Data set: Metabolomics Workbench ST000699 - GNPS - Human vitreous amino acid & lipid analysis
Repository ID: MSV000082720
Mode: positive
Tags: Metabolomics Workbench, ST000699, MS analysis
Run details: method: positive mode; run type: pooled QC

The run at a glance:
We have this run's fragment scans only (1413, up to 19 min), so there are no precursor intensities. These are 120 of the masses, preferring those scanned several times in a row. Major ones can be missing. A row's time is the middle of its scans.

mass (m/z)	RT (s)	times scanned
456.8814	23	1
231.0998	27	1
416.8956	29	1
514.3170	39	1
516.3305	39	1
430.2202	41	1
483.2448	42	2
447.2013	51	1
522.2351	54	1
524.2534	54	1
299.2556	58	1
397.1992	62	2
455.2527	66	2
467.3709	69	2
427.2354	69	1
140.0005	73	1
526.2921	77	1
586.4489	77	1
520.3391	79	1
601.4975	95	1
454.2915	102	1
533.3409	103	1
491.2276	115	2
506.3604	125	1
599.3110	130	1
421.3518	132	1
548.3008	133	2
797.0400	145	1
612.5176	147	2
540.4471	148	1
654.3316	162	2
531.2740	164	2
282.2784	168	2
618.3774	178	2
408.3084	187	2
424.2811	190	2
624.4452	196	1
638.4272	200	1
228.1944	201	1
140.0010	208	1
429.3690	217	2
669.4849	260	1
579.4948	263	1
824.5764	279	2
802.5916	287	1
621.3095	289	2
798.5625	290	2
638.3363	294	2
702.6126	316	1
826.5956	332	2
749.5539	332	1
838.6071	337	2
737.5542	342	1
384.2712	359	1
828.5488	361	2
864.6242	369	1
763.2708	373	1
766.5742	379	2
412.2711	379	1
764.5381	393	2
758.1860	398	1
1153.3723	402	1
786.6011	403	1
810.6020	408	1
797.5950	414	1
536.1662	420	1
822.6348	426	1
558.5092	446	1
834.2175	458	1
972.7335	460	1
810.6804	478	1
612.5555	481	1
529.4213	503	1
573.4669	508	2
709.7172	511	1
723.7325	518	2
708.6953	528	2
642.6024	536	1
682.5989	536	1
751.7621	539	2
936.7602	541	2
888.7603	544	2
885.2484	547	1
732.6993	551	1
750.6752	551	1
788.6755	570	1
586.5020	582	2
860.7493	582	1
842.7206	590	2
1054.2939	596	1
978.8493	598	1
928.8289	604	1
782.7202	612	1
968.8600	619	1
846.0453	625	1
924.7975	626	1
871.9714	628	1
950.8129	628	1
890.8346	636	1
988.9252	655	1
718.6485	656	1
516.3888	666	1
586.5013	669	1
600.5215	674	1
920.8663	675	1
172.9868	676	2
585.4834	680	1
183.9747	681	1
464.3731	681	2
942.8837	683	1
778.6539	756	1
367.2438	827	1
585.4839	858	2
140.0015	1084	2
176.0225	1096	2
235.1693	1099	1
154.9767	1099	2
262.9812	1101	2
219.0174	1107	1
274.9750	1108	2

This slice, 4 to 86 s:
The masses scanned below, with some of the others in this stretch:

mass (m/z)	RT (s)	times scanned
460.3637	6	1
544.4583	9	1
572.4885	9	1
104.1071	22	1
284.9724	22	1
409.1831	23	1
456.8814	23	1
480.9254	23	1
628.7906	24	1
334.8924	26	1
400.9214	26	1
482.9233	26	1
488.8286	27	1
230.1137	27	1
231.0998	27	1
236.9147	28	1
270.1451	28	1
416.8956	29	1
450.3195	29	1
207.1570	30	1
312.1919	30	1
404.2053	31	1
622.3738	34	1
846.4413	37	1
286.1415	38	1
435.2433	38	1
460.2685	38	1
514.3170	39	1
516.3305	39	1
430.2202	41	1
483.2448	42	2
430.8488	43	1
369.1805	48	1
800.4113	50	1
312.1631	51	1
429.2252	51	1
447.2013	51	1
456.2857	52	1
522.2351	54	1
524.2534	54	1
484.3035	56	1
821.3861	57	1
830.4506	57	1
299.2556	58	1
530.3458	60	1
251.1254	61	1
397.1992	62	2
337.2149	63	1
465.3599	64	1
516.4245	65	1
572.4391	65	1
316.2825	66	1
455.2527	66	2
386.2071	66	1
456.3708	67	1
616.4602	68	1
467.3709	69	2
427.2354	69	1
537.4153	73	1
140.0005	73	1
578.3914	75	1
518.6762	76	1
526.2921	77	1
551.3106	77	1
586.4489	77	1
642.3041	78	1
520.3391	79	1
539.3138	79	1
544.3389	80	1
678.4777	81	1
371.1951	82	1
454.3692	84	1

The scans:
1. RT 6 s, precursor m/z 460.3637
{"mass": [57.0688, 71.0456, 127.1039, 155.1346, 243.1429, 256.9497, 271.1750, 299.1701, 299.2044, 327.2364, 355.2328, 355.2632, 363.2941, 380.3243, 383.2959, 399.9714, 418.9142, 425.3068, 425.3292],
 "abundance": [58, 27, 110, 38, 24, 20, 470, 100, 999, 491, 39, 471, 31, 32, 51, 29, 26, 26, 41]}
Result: The ion is C25H50NO6+. This scan alone may not settle the call. Much of the strong signal is not assigned to this ion.

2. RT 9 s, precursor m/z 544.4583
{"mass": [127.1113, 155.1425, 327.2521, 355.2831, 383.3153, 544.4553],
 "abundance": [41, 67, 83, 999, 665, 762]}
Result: Assigned product ions: 383.3153 C23H43O4+, 355.2831 C21H39O4+, 327.2521 C19H35O4+, 155.1425 C10H19O+, 127.1113 C8H15O+. Ion C31H62NO6+, likely [M+NH4]+ of C31H58O6; structure open. (p = 0.99) Likely class: Glycerolipids.

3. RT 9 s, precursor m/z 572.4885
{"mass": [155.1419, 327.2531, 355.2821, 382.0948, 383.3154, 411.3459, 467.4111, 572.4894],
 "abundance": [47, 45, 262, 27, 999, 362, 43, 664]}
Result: Assigned ions: 411.3459 C25H47O4+, 383.3154 C23H43O4+, 355.2821 C21H39O4+. Lipid: TG 30:0 (C33H62O6, [M+NH4]+).

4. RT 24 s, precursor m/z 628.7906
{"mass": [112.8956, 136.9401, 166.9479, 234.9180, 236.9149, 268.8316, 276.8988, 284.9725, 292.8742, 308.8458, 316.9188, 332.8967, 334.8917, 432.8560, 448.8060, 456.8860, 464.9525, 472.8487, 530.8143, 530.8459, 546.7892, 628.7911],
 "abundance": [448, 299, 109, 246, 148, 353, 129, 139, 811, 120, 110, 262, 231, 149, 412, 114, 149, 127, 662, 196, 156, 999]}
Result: Likely inorganic or metal-containing ion. (p = 0.80)

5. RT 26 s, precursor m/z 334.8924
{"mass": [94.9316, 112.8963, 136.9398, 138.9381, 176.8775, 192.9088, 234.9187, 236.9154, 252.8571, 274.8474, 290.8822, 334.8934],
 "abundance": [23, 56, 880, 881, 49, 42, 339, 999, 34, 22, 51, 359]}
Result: Likely inorganic or metal-containing ion. (p = 0.80)

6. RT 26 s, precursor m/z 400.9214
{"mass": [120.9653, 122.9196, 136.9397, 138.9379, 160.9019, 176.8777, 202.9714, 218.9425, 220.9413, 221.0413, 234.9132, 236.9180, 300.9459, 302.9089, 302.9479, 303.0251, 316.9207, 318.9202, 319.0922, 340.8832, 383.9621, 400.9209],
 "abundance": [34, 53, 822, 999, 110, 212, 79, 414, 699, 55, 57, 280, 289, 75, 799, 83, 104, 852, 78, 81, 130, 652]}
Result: Likely inorganic or metal-containing ion. (p = 0.80)

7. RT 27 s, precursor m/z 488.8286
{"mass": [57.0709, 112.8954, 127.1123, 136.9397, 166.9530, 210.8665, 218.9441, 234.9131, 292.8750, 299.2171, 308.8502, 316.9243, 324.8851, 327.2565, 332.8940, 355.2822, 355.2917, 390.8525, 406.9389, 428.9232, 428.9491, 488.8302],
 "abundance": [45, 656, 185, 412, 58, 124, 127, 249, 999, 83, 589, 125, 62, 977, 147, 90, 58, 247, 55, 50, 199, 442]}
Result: Likely inorganic or metal-containing ion. (p = 0.80)

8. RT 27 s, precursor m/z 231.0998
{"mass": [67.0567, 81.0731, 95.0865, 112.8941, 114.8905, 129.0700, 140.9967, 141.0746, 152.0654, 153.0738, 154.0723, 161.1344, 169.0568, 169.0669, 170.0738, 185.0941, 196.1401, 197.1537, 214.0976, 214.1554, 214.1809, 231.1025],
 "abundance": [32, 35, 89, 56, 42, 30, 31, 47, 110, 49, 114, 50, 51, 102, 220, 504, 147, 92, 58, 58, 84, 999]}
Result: Peaks explained: 129.0700 C10H9+, 95.0865 C7H11+. Tentative composition C14H15O3+.

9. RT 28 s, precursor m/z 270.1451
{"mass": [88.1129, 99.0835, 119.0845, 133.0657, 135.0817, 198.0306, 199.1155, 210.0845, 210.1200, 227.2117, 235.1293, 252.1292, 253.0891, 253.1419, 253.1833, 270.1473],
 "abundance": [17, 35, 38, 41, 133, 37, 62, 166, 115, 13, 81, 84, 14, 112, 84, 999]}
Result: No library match. No formula scored well. By mass alone: 135.0817 C9H11O+, 88.1129 C5H14N+.

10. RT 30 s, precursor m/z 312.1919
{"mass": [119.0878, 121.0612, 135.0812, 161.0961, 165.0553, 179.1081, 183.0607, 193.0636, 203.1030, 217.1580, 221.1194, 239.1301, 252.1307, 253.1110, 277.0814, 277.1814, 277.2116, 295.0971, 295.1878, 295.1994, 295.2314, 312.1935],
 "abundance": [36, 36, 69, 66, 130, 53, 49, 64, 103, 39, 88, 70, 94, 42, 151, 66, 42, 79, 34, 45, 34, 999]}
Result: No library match. No formula scored well. By mass alone: 135.0812 C9H11O+.

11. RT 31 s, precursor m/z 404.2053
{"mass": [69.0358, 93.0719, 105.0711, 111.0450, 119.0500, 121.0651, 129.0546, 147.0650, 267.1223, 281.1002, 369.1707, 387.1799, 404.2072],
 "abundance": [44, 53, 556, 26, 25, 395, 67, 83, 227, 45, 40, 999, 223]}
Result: Assigned ions: 387.1799 C22H27O6+, 267.1223 C14H19O5+, 121.0651 C8H9O+, 105.0711 C8H9+. Ion C22H30NO6+, likely [M+NH4]+ of C22H26O6; structure open. (p = 0.99).
Ranked candidates for C22H26O6 [M+NH4]+: Cc1ccc(C2OC3COC(c4ccc(C)cc4)OC3C(C(O)CO)O2)cc1: 47% | Cc1cccc(C2OC3COC(c4cccc(C)c4)OC3C(C(O)CO)O2)c1: 6% | Cc1ccccc1C1OC2COC(c3ccccc3C)OC2C(C(O)CO)O1: 5% | Cc1ccc(C2OCC(C3OC(c4ccc(C)cc4)OC3C(O)CO)O2)cc1: 4% | none of these: 38%

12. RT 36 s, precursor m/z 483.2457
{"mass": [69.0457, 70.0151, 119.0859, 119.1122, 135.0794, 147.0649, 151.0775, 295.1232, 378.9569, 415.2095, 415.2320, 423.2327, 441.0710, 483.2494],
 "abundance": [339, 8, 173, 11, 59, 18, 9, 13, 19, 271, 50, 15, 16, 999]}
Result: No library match. No formula scored well. By mass alone: 119.0859 C9H11+, 69.0457 C3H5N2+.

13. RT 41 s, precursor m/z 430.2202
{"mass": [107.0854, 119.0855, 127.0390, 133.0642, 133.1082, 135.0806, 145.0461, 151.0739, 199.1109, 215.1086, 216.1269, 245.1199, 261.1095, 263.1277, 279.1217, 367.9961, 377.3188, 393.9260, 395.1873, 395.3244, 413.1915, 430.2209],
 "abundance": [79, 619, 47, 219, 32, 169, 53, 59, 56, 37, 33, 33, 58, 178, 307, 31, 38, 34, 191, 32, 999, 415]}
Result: Assigned product ions: 279.1217 C15H19O5+, 133.0642 C9H9O+, 119.0855 C9H11+. Ion C24H32NO6+, likely [M+NH4]+ of C24H28O6; structure open. (p = 0.98)

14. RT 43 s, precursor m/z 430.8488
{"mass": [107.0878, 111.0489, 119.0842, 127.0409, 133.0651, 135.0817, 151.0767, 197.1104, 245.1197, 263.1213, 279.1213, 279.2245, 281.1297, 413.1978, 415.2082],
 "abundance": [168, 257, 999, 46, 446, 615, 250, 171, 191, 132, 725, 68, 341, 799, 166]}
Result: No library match. No formula scored well. By mass alone: 151.0767 C9H11O2+, 135.0817 C9H11O+.

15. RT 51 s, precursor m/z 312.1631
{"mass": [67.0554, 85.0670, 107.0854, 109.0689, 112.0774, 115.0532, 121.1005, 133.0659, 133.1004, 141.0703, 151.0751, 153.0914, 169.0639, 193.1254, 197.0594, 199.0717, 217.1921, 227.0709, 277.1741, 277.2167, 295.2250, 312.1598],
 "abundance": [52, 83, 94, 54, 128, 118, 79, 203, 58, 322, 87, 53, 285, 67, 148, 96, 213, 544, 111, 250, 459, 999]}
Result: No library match. No formula scored well. By mass alone: 107.0854 C8H11+, 67.0554 C5H7+.

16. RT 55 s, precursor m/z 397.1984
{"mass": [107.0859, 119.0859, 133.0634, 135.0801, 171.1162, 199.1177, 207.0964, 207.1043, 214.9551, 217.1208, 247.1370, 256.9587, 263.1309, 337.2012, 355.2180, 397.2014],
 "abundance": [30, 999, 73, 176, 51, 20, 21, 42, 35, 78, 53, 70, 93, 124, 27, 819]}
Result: Tentative composition C24H29O5+. This scan alone may not settle the call. (p = 0.73)

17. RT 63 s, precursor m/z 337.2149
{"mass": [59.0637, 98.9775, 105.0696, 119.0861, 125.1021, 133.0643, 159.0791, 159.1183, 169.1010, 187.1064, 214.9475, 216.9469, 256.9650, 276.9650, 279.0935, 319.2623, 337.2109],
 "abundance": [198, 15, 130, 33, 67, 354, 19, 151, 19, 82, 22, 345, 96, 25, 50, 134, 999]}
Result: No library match. No formula scored well. By mass alone: 169.1010 C13H13+, 119.0861 C9H11+, 105.0696 C8H9+.

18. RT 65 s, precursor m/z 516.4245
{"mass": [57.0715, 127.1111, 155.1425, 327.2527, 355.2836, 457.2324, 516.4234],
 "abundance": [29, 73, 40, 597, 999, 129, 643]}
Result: Peaks explained: 355.2836 C21H39O4+, 327.2527 C19H35O4+, 155.1425 C10H19O+, 127.1111 C8H15O+. Ion C29H58NO6+, likely [M+NH4]+ of C29H54O6; structure open. (p = 0.99) Likely class: Glycerolipids.

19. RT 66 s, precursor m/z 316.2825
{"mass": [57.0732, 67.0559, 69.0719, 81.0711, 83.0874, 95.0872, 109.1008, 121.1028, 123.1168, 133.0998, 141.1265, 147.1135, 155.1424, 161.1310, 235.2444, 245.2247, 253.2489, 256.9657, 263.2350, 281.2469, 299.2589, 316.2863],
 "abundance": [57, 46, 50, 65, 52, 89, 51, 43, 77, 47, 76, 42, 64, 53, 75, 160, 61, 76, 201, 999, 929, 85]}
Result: Tentative composition C18H38NO3+. This ion alone may not settle the call. (p = 0.56)

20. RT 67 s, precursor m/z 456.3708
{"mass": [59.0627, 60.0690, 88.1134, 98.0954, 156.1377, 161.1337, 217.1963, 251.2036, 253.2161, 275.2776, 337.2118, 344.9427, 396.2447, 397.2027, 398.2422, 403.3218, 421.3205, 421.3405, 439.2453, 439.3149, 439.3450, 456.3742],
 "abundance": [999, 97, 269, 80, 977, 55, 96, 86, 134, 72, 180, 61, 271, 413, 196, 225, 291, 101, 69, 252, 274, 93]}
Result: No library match. No formula scored well. Neutral losses: NH3 to 439.3450. By mass alone: 161.1337 C12H17+, 98.0954 C6H12N+, 88.1134 C5H14N+.

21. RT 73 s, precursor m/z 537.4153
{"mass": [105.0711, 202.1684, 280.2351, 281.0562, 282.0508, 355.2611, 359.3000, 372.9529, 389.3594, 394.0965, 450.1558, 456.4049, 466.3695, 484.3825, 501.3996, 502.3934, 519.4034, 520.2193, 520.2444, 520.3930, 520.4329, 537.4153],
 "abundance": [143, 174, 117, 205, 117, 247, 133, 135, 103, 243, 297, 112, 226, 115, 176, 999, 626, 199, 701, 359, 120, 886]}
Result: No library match. No formula scored well. Neutral losses: NH3 to 520.3930, H2O to 519.4034. By mass alone: 105.0711 C8H9+.

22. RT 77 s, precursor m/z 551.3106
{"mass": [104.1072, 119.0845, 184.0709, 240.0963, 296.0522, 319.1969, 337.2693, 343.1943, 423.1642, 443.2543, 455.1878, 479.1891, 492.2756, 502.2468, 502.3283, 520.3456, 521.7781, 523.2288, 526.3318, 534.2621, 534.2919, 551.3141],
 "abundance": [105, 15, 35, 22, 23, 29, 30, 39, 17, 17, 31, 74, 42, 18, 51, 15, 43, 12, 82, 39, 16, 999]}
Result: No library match. No formula scored well. By mass alone: 104.1072 C5H14NO+. Possible markers: 104.1072 (choline).

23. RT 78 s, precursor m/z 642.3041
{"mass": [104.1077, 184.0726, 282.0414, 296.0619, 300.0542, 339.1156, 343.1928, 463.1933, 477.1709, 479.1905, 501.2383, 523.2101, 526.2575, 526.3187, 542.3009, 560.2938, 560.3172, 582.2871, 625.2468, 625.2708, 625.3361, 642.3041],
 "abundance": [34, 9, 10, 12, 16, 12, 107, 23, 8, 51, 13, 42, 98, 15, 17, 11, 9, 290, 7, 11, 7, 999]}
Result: Tentative composition C38H44NO8+. This ion alone may not settle the call. (p = 0.53)

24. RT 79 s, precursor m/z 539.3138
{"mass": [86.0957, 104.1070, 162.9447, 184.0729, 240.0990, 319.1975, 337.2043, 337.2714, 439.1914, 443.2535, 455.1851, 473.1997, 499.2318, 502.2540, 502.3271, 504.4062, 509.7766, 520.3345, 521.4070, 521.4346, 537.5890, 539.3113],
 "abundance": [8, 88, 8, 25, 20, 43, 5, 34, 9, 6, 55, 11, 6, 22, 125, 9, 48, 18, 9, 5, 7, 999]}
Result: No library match. No formula scored well. By mass alone: 104.1070 C5H14NO+, 86.0957 C5H12N+. Possible markers: 104.1070 (choline).

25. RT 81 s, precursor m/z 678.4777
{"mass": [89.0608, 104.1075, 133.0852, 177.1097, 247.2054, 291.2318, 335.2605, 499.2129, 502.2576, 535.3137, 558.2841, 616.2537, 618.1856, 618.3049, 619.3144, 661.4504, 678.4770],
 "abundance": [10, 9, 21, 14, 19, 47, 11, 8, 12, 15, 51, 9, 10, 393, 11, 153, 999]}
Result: The ion is C35H68NO11+.

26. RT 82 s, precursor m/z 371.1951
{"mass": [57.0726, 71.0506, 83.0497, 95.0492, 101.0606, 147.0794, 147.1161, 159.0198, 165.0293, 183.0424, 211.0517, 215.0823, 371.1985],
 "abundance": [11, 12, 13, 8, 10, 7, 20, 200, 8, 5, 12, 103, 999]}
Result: Likely metal adduct ion. (p = 0.51)

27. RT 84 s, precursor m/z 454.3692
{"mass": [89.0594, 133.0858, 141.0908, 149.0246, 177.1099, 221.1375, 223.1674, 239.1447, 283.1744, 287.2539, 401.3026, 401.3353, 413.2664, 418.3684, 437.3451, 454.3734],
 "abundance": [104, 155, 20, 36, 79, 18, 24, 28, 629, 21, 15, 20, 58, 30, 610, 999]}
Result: Assigned product ions: 437.3451 C23H49O7+, 283.1744 C12H27O7+, 133.0858 C6H13O3+, 89.0594 C4H9O2+. Tentatively CCCCCCCCCCCOCCOCCOCCOCCOCCOCCO or a related isomer (C23H48O7, [M+NH4]+). (p = 0.50). Likely class: Organooxygen compounds.
Ranked candidates for C23H48O7 [M+NH4]+: CCCCCCCCCCCOCCOCCOCCOCCOCCOCCO: 39% | CCCCCCCCCC(C)OCCOCCOCCOCCOCCOCCO (in silico): 3% | none of these: 58%

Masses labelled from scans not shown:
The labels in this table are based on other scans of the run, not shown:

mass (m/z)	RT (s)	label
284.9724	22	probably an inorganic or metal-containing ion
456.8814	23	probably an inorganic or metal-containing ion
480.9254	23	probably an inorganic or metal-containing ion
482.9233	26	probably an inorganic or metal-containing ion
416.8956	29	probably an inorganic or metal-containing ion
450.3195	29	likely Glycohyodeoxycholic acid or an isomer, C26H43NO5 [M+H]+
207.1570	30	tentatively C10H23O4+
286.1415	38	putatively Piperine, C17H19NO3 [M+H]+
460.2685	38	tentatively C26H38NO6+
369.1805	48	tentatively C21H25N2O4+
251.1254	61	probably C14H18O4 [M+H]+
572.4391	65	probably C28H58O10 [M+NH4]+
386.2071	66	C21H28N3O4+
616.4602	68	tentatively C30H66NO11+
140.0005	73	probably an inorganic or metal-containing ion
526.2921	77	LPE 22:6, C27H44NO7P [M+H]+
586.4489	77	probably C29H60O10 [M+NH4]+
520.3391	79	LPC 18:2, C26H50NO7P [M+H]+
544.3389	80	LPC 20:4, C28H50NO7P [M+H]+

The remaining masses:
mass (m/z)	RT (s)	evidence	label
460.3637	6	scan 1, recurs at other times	probably C25H50NO6+ (the spectrum may be mixed) (perhaps background, or a peak's tail)
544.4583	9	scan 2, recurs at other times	probably C31H58O6 [M+NH4]+ (perhaps background, or a peak's tail)
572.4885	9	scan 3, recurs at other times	TG 30:0, C33H62O6 [M+NH4]+ (perhaps background, or a peak's tail)
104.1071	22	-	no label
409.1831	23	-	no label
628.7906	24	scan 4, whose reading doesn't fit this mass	no label
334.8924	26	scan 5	probably an inorganic or metal-containing ion
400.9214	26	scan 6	probably an inorganic or metal-containing ion
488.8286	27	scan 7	probably an inorganic or metal-containing ion
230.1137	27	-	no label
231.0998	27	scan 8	tentatively C14H15O3+
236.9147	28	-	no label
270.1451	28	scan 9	no label
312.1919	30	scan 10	no label
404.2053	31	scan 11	probably C22H26O6 [M+NH4]+
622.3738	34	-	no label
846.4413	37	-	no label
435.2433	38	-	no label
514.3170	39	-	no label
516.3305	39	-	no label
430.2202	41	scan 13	probably C24H28O6 [M+NH4]+
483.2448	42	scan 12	no label
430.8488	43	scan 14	no label
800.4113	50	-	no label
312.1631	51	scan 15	no label
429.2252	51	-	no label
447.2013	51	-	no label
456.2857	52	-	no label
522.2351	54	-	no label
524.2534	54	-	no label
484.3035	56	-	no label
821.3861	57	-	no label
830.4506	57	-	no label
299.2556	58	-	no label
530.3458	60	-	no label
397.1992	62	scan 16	tentatively C24H29O5+
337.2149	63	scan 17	no label
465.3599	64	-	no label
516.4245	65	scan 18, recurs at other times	probably C29H54O6 [M+NH4]+ (perhaps background, or a peak's tail)
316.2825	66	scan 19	tentatively C18H38NO3+
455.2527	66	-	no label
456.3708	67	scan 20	no label
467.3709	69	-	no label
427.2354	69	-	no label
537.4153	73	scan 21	no label
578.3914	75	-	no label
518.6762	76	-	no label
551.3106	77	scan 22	no label
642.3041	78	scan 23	tentatively C38H44NO8+
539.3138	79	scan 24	no label
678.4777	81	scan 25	probably C35H68NO11+
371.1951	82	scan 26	probably a metal adduct ion
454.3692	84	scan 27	tentatively CCCCCCCCCCCOCCOCCOCCOCCOCCOCCO or an isomer, C23H48O7 [M+NH4]+, usually a lab contaminant